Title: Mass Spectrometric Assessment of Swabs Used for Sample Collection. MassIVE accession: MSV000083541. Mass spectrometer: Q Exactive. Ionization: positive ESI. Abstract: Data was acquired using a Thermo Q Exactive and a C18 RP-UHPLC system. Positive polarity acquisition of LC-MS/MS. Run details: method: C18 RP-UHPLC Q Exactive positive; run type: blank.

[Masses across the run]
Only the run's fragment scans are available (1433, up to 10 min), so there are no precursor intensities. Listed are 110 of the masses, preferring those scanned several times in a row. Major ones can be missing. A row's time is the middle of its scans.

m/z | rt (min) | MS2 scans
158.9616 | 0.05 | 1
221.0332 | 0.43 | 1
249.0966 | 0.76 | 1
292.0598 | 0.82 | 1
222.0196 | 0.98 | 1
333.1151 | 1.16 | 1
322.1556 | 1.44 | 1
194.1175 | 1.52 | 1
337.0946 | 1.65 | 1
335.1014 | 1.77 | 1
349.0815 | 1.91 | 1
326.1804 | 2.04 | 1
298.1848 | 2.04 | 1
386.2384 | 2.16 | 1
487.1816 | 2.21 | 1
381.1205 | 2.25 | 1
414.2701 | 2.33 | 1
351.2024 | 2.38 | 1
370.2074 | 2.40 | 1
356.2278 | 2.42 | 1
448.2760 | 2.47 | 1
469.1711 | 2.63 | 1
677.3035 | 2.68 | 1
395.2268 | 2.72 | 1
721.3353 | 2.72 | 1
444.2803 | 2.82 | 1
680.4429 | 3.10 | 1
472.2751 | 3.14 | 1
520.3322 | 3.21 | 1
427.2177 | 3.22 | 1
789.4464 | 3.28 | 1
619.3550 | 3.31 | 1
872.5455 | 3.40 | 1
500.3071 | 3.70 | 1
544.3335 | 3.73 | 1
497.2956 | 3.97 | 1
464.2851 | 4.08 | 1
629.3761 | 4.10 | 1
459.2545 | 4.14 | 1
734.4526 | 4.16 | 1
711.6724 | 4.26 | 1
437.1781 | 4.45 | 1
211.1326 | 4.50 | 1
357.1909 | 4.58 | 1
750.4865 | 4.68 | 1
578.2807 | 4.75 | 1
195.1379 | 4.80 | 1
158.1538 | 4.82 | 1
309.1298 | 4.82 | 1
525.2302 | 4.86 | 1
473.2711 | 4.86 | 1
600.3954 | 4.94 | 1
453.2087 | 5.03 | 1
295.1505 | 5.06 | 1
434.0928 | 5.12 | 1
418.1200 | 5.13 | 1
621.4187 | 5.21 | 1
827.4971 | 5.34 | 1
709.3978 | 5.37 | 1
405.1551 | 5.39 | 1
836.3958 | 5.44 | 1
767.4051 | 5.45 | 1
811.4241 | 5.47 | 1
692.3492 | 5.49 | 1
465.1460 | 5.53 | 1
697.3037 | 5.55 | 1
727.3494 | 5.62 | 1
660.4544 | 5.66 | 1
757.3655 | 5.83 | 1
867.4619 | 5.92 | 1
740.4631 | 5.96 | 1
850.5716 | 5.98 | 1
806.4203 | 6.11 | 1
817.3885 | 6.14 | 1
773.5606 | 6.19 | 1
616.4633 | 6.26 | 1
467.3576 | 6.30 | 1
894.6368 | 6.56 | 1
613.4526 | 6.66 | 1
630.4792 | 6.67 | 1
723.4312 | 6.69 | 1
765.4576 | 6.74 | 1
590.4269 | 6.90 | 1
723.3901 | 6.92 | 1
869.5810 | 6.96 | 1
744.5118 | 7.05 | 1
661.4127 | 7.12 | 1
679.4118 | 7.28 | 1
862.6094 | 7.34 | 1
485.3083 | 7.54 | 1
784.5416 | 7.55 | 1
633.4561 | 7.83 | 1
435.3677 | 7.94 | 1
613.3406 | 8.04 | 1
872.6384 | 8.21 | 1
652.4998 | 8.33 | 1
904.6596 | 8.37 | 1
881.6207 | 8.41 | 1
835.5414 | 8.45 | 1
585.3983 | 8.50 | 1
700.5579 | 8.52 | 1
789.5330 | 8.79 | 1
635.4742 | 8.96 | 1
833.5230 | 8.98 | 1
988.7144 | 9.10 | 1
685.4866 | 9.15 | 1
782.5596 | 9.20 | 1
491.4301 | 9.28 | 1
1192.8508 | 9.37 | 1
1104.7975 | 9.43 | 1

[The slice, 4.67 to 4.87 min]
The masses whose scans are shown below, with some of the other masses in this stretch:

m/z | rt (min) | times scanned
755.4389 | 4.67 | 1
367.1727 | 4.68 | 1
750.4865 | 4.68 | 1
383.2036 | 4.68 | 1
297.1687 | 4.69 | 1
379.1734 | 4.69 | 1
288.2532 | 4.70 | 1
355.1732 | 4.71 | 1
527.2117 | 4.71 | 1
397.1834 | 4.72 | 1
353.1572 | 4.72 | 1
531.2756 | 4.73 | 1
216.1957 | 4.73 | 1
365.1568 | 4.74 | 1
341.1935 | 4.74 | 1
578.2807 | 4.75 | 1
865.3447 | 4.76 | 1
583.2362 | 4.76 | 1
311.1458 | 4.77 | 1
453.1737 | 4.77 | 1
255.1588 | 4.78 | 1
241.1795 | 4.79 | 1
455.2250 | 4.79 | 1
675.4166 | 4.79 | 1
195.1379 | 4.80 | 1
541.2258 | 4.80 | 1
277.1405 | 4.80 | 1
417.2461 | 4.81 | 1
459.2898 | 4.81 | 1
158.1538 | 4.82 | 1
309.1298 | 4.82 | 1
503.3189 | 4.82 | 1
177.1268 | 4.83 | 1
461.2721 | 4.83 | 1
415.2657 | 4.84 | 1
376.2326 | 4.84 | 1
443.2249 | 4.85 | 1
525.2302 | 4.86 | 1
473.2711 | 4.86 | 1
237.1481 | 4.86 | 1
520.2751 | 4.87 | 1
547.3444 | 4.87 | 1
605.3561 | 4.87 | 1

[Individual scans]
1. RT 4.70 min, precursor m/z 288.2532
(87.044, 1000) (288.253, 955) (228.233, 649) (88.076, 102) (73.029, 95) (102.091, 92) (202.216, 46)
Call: C16H34NO3+; most likely C16H33NO3 as [M+H]+. No structure assigned.
Candidates for C16H33NO3 [M+H]+, with the chance of each: CCCCCCCCCCN(CCO)CCOC(C)=O (in silico) (0.20); other (0.80)
Peaks: 288.253: C16H34NO3+ precursor; 228.233: C14H30NO+ (loss of C2H4O2); 202.216: C12H28NO+ (loss of C4H6O2); 102.091: C5H12NO+ (loss of C11H22O2); 88.076: C4H10NO+; 87.044: C4H7O2+; 73.029: C3H5O2+

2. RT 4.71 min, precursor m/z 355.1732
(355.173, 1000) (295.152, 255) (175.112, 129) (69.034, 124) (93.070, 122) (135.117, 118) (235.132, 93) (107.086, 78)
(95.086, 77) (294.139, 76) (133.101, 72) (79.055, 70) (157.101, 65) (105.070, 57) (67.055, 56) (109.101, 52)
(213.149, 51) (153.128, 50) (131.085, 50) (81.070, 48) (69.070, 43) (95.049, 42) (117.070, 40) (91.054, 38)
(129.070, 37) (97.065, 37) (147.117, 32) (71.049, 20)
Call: Best ion formula, uncertain: C16H28NaO7+.
Peaks: 355.173: C16H28NaO7+ precursor; 295.152: C14H24NaO5+ (loss of C2H4O2); 235.132: C12H20NaO3+ (loss of C4H8O4); 213.149: C12H21O3+ (loss of C4H7NaO4); 175.112: C12H15O+; 157.101: C12H13+; 153.128: C10H17O+; 147.117: C11H15+; 135.117: C10H15+; 131.085: C10H11+; 129.070: C10H9+; 117.070: C9H9+; 109.101: C8H13+; 107.086: C8H11+; 105.070: C8H9+; 97.065: C6H9O+; 95.086: C7H11+; 95.049: C6H7O+; 93.070: C7H9+; 91.054: C7H7+; 81.070: C6H9+; 79.055: C6H7+; 71.049: C4H7O+; 69.070: C5H9+; 69.034: C4H5O+; 67.055: C5H7+

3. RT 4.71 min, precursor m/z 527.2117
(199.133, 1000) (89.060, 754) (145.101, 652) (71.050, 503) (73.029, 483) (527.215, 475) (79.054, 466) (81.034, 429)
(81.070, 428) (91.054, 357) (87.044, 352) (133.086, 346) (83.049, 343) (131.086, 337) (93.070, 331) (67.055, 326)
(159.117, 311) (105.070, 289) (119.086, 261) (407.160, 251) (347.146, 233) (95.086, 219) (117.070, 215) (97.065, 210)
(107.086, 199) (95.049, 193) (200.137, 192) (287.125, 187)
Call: Candidate ion formulas, none certain: C25H35O12+, score 0.88. The first would be C25H34O12 as [M+H]+. Assuming C25H35O12+: fragment formulas: 199.133 C11H19O3+, 159.117 C12H15+, 145.101 C11H13+, 131.086 C10H11+, 119.086 C9H11+, 117.070 C9H9+, 107.086 C8H11+, 105.070 C8H9+, 97.065 C6H9O+, 95.086 C7H11+, 95.049 C6H7O+, 93.070 C7H9+, 91.054 C7H7+, 89.060 C4H9O2+, 87.044 C4H7O2+, 83.049 C5H7O+, 81.070 C6H9+, 81.034 C5H5O+, 79.054 C6H7+, 73.029 C3H5O2+, 71.050 C4H7O+, 67.055 C5H7+. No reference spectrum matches.

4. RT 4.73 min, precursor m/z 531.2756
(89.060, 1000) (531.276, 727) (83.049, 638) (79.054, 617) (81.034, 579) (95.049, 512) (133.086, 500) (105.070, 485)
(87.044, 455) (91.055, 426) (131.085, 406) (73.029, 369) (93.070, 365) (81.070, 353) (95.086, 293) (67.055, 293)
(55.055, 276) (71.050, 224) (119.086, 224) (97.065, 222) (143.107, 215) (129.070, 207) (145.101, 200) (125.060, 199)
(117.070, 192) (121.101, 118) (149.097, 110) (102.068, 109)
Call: Best ion formula, uncertain: C22H39N6O9+. This spectrum alone may not be enough to confirm it.
Peaks: 531.276: C22H39N6O9+ precursor; 149.097: C10H13O+; 145.101: C11H13+; 143.107: C8H15O2+; 131.085: C10H11+; 129.070: C10H9+; 125.060: C7H9O2+; 121.101: C9H13+; 119.086: C9H11+; 117.070: C9H9+; 105.070: C8H9+; 97.065: C6H9O+; 95.086: C7H11+; 95.049: C6H7O+; 93.070: C7H9+; 91.055: C7H7+; 89.060: C4H9O2+; 87.044: C4H7O2+; 83.049: C5H7O+; 81.070: C6H9+; 81.034: C5H5O+; 79.054: C6H7+; 73.029: C3H5O2+; 71.050: C4H7O+; 67.055: C5H7+; 55.055: C4H7+

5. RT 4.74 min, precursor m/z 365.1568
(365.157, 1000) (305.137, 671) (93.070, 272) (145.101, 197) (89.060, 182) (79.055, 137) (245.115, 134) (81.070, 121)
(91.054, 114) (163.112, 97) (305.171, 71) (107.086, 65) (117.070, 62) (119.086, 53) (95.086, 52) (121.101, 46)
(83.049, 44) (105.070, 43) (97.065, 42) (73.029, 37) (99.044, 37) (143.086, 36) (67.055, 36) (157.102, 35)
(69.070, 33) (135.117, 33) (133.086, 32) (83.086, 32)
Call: C17H26NaO7+; most likely C17H26O7 as [M+Na]+. No structure assigned.
Peaks: 365.157: C17H26NaO7+ precursor; 305.137: C15H22NaO5+ (loss of C2H4O2); 245.115: C13H18NaO3+ (loss of C4H8O4); 163.112: C11H15O+; 157.102: C12H13+; 145.101: C11H13+; 143.086: C11H11+; 135.117: C10H15+; 121.101: C9H13+; 119.086: C9H11+; 117.070: C9H9+; 107.086: C8H11+; 105.070: C8H9+; 99.044: C5H7O2+; 97.065: C6H9O+; 95.086: C7H11+; 93.070: C7H9+; 91.054: C7H7+; 89.060: C4H9O2+; 83.086: C6H11+; 83.049: C5H7O+; 81.070: C6H9+; 79.055: C6H7+; 73.029: C3H5O2+; 69.070: C5H9+; 67.055: C5H7+

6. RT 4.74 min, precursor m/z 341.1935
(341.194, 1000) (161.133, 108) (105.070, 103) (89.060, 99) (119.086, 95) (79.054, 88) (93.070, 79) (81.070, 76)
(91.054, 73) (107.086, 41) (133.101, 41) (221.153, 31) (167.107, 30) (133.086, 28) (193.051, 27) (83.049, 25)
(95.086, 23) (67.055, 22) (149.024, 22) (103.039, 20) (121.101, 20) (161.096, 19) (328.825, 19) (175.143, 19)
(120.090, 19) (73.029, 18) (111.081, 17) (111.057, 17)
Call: Fragments with one fitting formula: 161.133 C12H17+, 121.101 C9H13+, 119.086 C9H11+, 111.081 C7H11O+, 107.086 C8H11+, 105.070 C8H9+, 103.039 C4H7O3+, 95.086 C7H11+, 93.070 C7H9+, 91.054 C7H7+, 89.060 C4H9O2+, 83.049 C5H7O+, 81.070 C6H9+, 79.054 C6H7+, 73.029 C3H5O2+, 67.055 C5H7+. No formula scored well. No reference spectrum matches.

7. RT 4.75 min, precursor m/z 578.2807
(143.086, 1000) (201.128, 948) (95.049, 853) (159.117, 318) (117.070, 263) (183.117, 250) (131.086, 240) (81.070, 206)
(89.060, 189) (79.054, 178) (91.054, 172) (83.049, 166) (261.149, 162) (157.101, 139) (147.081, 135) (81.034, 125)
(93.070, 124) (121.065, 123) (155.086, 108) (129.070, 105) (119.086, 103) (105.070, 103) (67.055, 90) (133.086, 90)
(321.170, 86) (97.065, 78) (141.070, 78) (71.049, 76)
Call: C26H44NO13+; most likely C26H40O13 as [M+NH4]+. No structure assigned.
Peaks: 321.170: C18H25O5+; 261.149: C16H21O3+; 201.128: C14H17O+; 183.117: C14H15+; 159.117: C12H15+; 157.101: C12H13+; 155.086: C12H11+; 147.081: C10H11O+; 143.086: C11H11+; 141.070: C11H9+; 131.086: C10H11+; 129.070: C10H9+; 121.065: C8H9O+; 119.086: C9H11+; 117.070: C9H9+; 105.070: C8H9+; 97.065: C6H9O+; 95.049: C6H7O+; 93.070: C7H9+; 91.054: C7H7+; 89.060: C4H9O2+; 83.049: C5H7O+; 81.070: C6H9+; 81.034: C5H5O+; 79.054: C6H7+; 71.049: C4H7O+; 67.055: C5H7+

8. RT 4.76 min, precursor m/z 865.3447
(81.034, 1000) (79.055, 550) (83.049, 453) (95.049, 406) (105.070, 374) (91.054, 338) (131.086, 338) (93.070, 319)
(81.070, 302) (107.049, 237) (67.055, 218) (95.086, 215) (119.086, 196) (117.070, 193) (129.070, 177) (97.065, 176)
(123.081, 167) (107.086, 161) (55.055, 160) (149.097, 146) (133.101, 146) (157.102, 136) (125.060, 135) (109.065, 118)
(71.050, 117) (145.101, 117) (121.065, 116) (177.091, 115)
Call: Fragments with one fitting formula: 157.102 C12H13+, 149.097 C10H13O+, 145.101 C11H13+, 131.086 C10H11+, 129.070 C10H9+, 125.060 C7H9O2+, 123.081 C8H11O+, 121.065 C8H9O+, 119.086 C9H11+, 117.070 C9H9+, 109.065 C7H9O+, 107.086 C8H11+, 107.049 C7H7O+, 105.070 C8H9+, 97.065 C6H9O+, 95.086 C7H11+, 95.049 C6H7O+, 93.070 C7H9+, 91.054 C7H7+, 83.049 C5H7O+, 81.070 C6H9+, 81.034 C5H5O+, 79.055 C6H7+, 71.050 C4H7O+, 67.055 C5H7+, 55.055 C4H7+. No formula scored well. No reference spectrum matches.

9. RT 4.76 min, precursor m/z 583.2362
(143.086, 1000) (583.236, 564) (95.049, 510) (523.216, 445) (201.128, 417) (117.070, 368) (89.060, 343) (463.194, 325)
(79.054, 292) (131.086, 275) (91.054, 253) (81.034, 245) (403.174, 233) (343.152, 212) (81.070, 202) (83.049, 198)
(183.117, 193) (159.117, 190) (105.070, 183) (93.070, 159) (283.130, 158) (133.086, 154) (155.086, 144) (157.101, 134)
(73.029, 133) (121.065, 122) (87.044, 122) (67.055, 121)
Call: Elutes with scan 7, and together they fit one molecule, C26H40O13, as [M+NH4]+ there and [M+Na]+ here. So this ion is probably C26H40NaO13+.
Peaks: 583.236: C26H40NaO13+ precursor; 523.216: C24H36NaO11+ (loss of C2H4O2); 463.194: C22H32NaO9+ (loss of C4H8O4); 403.174: C20H28NaO7+ (loss of C6H12O6); 343.152: C18H24NaO5+; 283.130: C16H20NaO3+; 201.128: C14H17O+; 183.117: C14H15+; 159.117: C12H15+; 157.101: C12H13+; 155.086: C12H11+; 143.086: C11H11+; 131.086: C10H11+; 121.065: C8H9O+; 117.070: C9H9+; 105.070: C8H9+; 95.049: C6H7O+; 93.070: C7H9+; 91.054: C7H7+; 89.060: C4H9O2+; 87.044: C4H7O2+; 83.049: C5H7O+; 81.070: C6H9+; 81.034: C5H5O+; 79.054: C6H7+; 73.029: C3H5O2+; 67.055: C5H7+

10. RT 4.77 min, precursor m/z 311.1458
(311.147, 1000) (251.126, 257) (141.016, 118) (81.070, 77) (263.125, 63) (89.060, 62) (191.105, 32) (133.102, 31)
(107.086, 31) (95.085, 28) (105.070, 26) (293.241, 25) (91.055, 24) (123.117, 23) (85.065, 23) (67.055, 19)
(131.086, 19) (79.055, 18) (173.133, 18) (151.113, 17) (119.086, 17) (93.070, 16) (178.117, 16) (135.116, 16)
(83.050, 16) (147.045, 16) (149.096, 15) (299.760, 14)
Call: Best ion formula, uncertain: C14H24NaO6+.
Peaks: 311.147: C14H24NaO6+ precursor; 263.125: C13H20NaO4+ (loss of CH4O2); 251.126: C12H20NaO4+ (loss of C2H4O2); 191.105: C10H16NaO2+ (loss of C4H8O4); 173.133: C13H17+; 151.113: C10H15O+ (loss of C4H9NaO5); 149.096: C10H13O+; 147.045: C9H7O2+; 141.016: C4H6NaO4+ (loss of C10H18O2); 135.116: C10H15+ (loss of C4H9NaO6); 131.086: C10H11+; 123.117: C9H15+ (loss of C5H9NaO6); 119.086: C9H11+; 107.086: C8H11+; 105.070: C8H9+; 95.085: C7H11+; 93.070: C7H9+; 91.055: C7H7+; 89.060: C4H9O2+; 85.065: C5H9O+; 83.050: C5H7O+; 81.070: C6H9+; 79.055: C6H7+; 67.055: C5H7+

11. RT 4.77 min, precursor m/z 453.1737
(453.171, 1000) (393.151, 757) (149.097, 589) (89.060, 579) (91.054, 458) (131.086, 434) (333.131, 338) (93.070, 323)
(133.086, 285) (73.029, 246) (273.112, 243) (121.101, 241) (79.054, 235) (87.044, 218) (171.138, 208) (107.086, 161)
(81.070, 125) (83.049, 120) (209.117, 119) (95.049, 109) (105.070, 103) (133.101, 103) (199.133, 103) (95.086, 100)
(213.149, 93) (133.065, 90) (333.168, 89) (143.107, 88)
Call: C20H30NaO10+; most likely C20H30O10 as [M+Na]+. No structure assigned. Class: Carboxylic acids and derivatives.
Candidates for C20H30O10 [M+Na]+, with the chance of each: CC(=O)OC(C)CC(CC(CC1CC(OC(C)=O)CC(=O)O1)OC(C)=O)OC(C)=O (0.24); CC(=O)OCC1C(COC(C)=O)C(COC(C)=O)C(COC(C)=O)C1COC(C)=O (0.08); other (0.68)
Peaks: 453.171: C20H30NaO10+ precursor; 393.151: C18H26NaO8+ (loss of C2H4O2); 333.168: C17H26NaO5+ (loss of C3H4O5); 333.131: C16H22NaO6+ (loss of C4H8O4); 213.149: C12H21O3+; 209.117: C12H17O3+; 199.133: C11H19O3+; 171.138: C10H19O2+; 149.097: C10H13O+; 143.107: C8H15O2+; 133.065: C9H9O+; 131.086: C10H11+; 121.101: C9H13+; 107.086: C8H11+; 105.070: C8H9+; 95.086: C7H11+; 95.049: C6H7O+; 93.070: C7H9+; 91.054: C7H7+; 89.060: C4H9O2+; 87.044: C4H7O2+; 83.049: C5H7O+; 81.070: C6H9+; 79.054: C6H7+; 73.029: C3H5O2+

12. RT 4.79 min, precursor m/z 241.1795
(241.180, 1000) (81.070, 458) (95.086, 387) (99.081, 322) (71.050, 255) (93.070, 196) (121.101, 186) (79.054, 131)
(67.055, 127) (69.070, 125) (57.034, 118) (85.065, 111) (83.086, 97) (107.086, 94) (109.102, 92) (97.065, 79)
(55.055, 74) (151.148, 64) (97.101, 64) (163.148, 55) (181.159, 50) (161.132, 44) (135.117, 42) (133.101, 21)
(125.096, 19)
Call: Level 3: related to FA 14:1, with +O -H2 (+13.9793 Da). (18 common, 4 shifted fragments) So [M+H]+ of C14H24O3. Treat the relationship as a lead only.
Peaks: 241.180: C14H25O3+ precursor; 135.117: C10H15+ (loss of C4H10O3); 125.096: C8H13O+ (loss of C6H12O2); 121.101: C9H13+ (loss of C5H12O3); 109.102: C8H13+ (loss of C6H12O3); 107.086: C8H11+ (loss of C6H14O3); 99.081: C6H11O+ (loss of C8H14O2); 97.101: C7H13+ (loss of C7H12O3); 97.065: C6H9O+ (loss of C8H16O2); 95.086: C7H11+ (loss of C7H14O3); 93.070: C7H9+ (loss of C7H16O3); 85.065: C5H9O+ (loss of C9H16O2); 83.086: C6H11+ (loss of C8H14O3); 81.070: C6H9+ (loss of C8H16O3); 79.054: C6H7+ (loss of C8H18O3); 71.050: C4H7O+ (loss of C10H18O2); 69.070: C5H9+ (loss of C9H16O3); 67.055: C5H7+ (loss of C9H18O3); 57.034: C3H5O+ (loss of C11H20O2); 55.055: C4H7+ (loss of C10H18O3)

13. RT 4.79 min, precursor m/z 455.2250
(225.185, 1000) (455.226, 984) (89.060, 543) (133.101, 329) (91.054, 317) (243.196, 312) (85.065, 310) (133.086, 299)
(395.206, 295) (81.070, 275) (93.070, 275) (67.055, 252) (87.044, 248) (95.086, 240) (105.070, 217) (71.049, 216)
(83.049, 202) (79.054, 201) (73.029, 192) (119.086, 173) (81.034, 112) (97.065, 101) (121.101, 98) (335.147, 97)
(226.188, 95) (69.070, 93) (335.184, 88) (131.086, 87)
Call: C21H36NaO9+; most likely C21H36O9 as [M+Na]+. No structure assigned. A better scan would help confirm this.
Peaks: 455.226: C21H36NaO9+ precursor; 335.147: C16H24NaO6+ (loss of C5H12O3); 243.196: C14H27O3+; 225.185: C14H25O2+; 131.086: C10H11+; 121.101: C9H13+; 119.086: C9H11+; 105.070: C8H9+; 97.065: C6H9O+; 95.086: C7H11+; 93.070: C7H9+; 91.054: C7H7+; 89.060: C4H9O2+; 87.044: C4H7O2+; 85.065: C5H9O+; 83.049: C5H7O+; 81.070: C6H9+; 81.034: C5H5O+; 79.054: C6H7+; 73.029: C3H5O2+; 71.049: C4H7O+; 69.070: C5H9+; 67.055: C5H7+

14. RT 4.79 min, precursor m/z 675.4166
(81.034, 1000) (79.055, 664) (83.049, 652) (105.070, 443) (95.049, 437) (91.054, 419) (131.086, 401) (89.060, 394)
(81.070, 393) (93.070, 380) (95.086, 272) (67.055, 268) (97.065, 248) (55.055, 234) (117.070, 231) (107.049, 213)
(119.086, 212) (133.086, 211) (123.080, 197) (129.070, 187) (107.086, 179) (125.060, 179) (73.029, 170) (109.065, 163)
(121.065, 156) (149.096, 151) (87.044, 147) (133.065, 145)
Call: Fragments with one fitting formula: 131.086 C10H11+, 129.070 C10H9+, 125.060 C7H9O2+, 123.080 C8H11O+, 121.065 C8H9O+, 119.086 C9H11+, 117.070 C9H9+, 109.065 C7H9O+, 107.086 C8H11+, 107.049 C7H7O+, 105.070 C8H9+, 97.065 C6H9O+, 95.086 C7H11+, 95.049 C6H7O+, 93.070 C7H9+, 91.054 C7H7+, 89.060 C4H9O2+, 87.044 C4H7O2+, 83.049 C5H7O+, 81.070 C6H9+, 81.034 C5H5O+, 79.055 C6H7+, 73.029 C3H5O2+, 67.055 C5H7+, 55.055 C4H7+. Candidate ion formulas, none certain: C31H63O15+, score 0.43. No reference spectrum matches.

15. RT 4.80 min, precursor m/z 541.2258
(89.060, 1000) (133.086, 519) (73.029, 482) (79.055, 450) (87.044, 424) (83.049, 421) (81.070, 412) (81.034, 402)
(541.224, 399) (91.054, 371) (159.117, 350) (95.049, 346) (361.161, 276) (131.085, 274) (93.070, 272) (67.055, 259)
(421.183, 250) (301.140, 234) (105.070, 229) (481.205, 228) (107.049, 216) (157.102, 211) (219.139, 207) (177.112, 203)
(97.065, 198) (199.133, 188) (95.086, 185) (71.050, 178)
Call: Precursor loses C2H4O2 to 481.205. Fragments with one fitting formula: 159.117 C12H15+, 157.102 C12H13+, 131.085 C10H11+, 107.049 C7H7O+, 105.070 C8H9+, 97.065 C6H9O+, 95.086 C7H11+, 95.049 C6H7O+, 93.070 C7H9+, 91.054 C7H7+, 89.060 C4H9O2+, 87.044 C4H7O2+, 83.049 C5H7O+, 81.070 C6H9+, 81.034 C5H5O+, 79.055 C6H7+, 73.029 C3H5O2+, 71.050 C4H7O+, 67.055 C5H7+. Candidate ion formulas, none certain: C21H37N2O14+, score 0.22. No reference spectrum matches.

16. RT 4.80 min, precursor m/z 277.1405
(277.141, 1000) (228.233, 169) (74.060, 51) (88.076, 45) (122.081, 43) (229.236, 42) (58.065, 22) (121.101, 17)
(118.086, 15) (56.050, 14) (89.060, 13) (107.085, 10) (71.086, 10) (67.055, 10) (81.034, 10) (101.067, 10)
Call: Best ion formula, uncertain: C14H22NaO4+. A better scan would help confirm this.

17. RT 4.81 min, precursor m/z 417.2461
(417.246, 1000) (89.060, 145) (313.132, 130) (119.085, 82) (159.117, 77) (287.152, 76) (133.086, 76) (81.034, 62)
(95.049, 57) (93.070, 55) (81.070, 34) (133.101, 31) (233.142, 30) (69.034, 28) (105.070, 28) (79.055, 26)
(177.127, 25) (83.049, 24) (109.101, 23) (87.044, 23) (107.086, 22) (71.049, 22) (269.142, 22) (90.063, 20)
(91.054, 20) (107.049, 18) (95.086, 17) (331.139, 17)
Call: Fragments with one fitting formula: 159.117 C12H15+, 119.085 C9H11+, 109.101 C8H13+, 107.086 C8H11+, 107.049 C7H7O+, 105.070 C8H9+, 95.086 C7H11+, 95.049 C6H7O+, 93.070 C7H9+, 91.054 C7H7+, 89.060 C4H9O2+, 87.044 C4H7O2+, 83.049 C5H7O+, 81.070 C6H9+, 81.034 C5H5O+, 79.055 C6H7+, 71.049 C4H7O+, 69.034 C4H5O+. No formula scored well. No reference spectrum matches.

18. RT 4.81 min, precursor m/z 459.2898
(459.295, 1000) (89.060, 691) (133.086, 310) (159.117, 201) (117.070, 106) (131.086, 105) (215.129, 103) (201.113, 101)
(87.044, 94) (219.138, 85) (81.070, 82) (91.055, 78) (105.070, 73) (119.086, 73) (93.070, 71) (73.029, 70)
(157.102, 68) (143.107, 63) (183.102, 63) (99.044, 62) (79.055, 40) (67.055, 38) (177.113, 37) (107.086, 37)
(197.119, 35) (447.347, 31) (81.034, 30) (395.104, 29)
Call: Fragments with one fitting formula: 159.117 C12H15+, 157.102 C12H13+, 143.107 C8H15O2+, 131.086 C10H11+, 119.086 C9H11+, 117.070 C9H9+, 107.086 C8H11+, 105.070 C8H9+, 99.044 C5H7O2+, 93.070 C7H9+, 91.055 C7H7+, 89.060 C4H9O2+, 87.044 C4H7O2+, 81.070 C6H9+, 79.055 C6H7+, 73.029 C3H5O2+, 67.055 C5H7+. No formula scored well. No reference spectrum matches.

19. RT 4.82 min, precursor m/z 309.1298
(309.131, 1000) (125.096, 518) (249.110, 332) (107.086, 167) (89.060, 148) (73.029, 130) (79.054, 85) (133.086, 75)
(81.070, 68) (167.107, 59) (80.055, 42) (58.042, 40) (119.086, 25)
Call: Best ion formula, uncertain: C14H22NaO6+.
Candidates for C14H22O6 [M+Na]+, with the chance of each: CC(=O)OCC=CC(C)(COC(C)=O)C(C)OC(C)=O (0.23); other (0.77)
Peaks: 309.131: C14H22NaO6+ precursor; 249.110: C12H18NaO4+ (loss of C2H4O2); 167.107: C10H15O2+ (loss of C4H7NaO4); 125.096: C8H13O+ (loss of C6H9NaO5); 119.086: C9H11+ (loss of C5H11NaO6); 107.086: C8H11+; 89.060: C4H9O2+; 81.070: C6H9+; 79.054: C6H7+; 73.029: C3H5O2+

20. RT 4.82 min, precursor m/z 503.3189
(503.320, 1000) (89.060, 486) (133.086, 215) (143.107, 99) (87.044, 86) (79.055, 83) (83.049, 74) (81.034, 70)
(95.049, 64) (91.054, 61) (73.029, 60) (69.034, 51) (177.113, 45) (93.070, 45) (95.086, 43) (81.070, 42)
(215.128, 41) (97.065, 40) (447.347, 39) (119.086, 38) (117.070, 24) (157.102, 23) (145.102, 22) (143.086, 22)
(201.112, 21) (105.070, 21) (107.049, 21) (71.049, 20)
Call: Fragments with one fitting formula: 119.086 C9H11+, 97.065 C6H9O+, 95.086 C7H11+, 95.049 C6H7O+, 93.070 C7H9+, 91.054 C7H7+, 89.060 C4H9O2+, 87.044 C4H7O2+, 83.049 C5H7O+, 81.070 C6H9+, 81.034 C5H5O+, 79.055 C6H7+, 73.029 C3H5O2+, 69.034 C4H5O+. Candidate ion formulas, none certain: C26H47O9+, score 0.11. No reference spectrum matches.

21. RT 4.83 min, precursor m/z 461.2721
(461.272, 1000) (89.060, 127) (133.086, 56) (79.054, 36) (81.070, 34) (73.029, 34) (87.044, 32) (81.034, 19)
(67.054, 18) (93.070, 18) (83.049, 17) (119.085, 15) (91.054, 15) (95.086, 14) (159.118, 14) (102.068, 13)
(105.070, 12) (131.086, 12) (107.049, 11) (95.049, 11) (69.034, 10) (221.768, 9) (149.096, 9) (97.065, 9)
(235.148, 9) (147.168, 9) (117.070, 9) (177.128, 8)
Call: C21H42NaO9+; most likely C21H42O9 as [M+Na]+. No structure assigned. Another ion of the same compound would help confirm this.
Peaks: 461.272: C21H42NaO9+ precursor; 235.148: C18H19+; 177.128: C12H17O+; 159.118: C12H15+; 149.096: C10H13O+; 131.086: C10H11+; 119.085: C9H11+; 117.070: C9H9+; 107.049: C7H7O+; 105.070: C8H9+; 97.065: C6H9O+; 95.086: C7H11+; 95.049: C6H7O+; 93.070: C7H9+; 91.054: C7H7+; 89.060: C4H9O2+; 87.044: C4H7O2+; 83.049: C5H7O+; 81.070: C6H9+; 81.034: C5H5O+; 79.054: C6H7+; 73.029: C3H5O2+; 69.034: C4H5O+; 67.054: C5H7+

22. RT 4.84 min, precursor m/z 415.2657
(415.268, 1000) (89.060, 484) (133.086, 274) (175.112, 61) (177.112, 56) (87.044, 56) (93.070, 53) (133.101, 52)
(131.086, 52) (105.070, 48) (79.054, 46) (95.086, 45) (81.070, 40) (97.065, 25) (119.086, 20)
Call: Fragments with one fitting formula: 131.086 C10H11+, 105.070 C8H9+, 97.065 C6H9O+, 95.086 C7H11+, 93.070 C7H9+, 89.060 C4H9O2+, 87.044 C4H7O2+, 81.070 C6H9+, 79.054 C6H7+. No formula scored well. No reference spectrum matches.

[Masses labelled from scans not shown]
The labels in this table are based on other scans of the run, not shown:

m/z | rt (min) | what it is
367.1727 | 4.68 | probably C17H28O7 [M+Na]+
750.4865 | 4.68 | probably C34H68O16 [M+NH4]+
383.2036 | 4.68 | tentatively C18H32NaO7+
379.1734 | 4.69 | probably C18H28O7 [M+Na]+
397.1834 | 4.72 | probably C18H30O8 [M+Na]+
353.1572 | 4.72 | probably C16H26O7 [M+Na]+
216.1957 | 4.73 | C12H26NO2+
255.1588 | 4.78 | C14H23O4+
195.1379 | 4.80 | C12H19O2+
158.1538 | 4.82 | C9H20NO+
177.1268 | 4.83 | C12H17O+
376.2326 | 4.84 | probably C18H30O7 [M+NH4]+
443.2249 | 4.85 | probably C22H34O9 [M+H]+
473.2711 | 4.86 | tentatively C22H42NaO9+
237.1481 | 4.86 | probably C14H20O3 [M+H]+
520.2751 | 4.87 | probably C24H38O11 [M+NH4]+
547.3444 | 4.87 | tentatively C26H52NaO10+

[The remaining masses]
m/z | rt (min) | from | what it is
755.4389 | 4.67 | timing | probably [M+Na]+ of the molecule that gives 750.4865 (C34H68O16)
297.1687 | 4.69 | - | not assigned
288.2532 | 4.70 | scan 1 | probably C16H33NO3 [M+H]+
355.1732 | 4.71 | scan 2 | tentatively C16H28NaO7+
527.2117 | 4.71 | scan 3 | not assigned
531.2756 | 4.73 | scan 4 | tentatively C22H39N6O9+
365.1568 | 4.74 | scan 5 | probably C17H26O7 [M+Na]+
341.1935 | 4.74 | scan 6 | not assigned
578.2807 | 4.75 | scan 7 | probably C26H40O13 [M+NH4]+
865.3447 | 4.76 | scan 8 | not assigned
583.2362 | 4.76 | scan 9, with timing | probably [M+Na]+ of the molecule that gives 578.2807 (C26H40O13)
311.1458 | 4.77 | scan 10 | tentatively C14H24NaO6+
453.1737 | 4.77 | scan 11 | probably C20H30O10 [M+Na]+
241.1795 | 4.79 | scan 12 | probably C14H24O3 [M+H]+
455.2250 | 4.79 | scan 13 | probably C21H36O9 [M+Na]+
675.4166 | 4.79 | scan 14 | not assigned
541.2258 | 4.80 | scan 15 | not assigned
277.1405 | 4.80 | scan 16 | tentatively C14H22NaO4+
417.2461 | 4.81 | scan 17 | not assigned
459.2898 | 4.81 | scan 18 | not assigned
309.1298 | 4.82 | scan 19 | tentatively C14H22NaO6+
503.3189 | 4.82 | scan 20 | not assigned
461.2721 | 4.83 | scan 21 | probably C21H42O9 [M+Na]+
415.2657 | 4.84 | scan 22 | not assigned
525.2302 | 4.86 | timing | probably [M+Na]+ of the molecule that gives 520.2751 (C24H38O11)
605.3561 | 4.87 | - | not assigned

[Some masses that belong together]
- At 4.68 min, 2 masses probably come from one molecule, C34H68O16: 750.4865 [M+NH4]+ and 755.4389 [M+Na]+.
- At 4.75 min, 2 masses probably come from one molecule, C26H40O13: 578.2807 [M+NH4]+ and 583.2362 [M+Na]+.
- At 4.87 min, 2 masses probably come from one molecule, C24H38O11: 520.2751 [M+NH4]+ and 525.2302 [M+Na]+.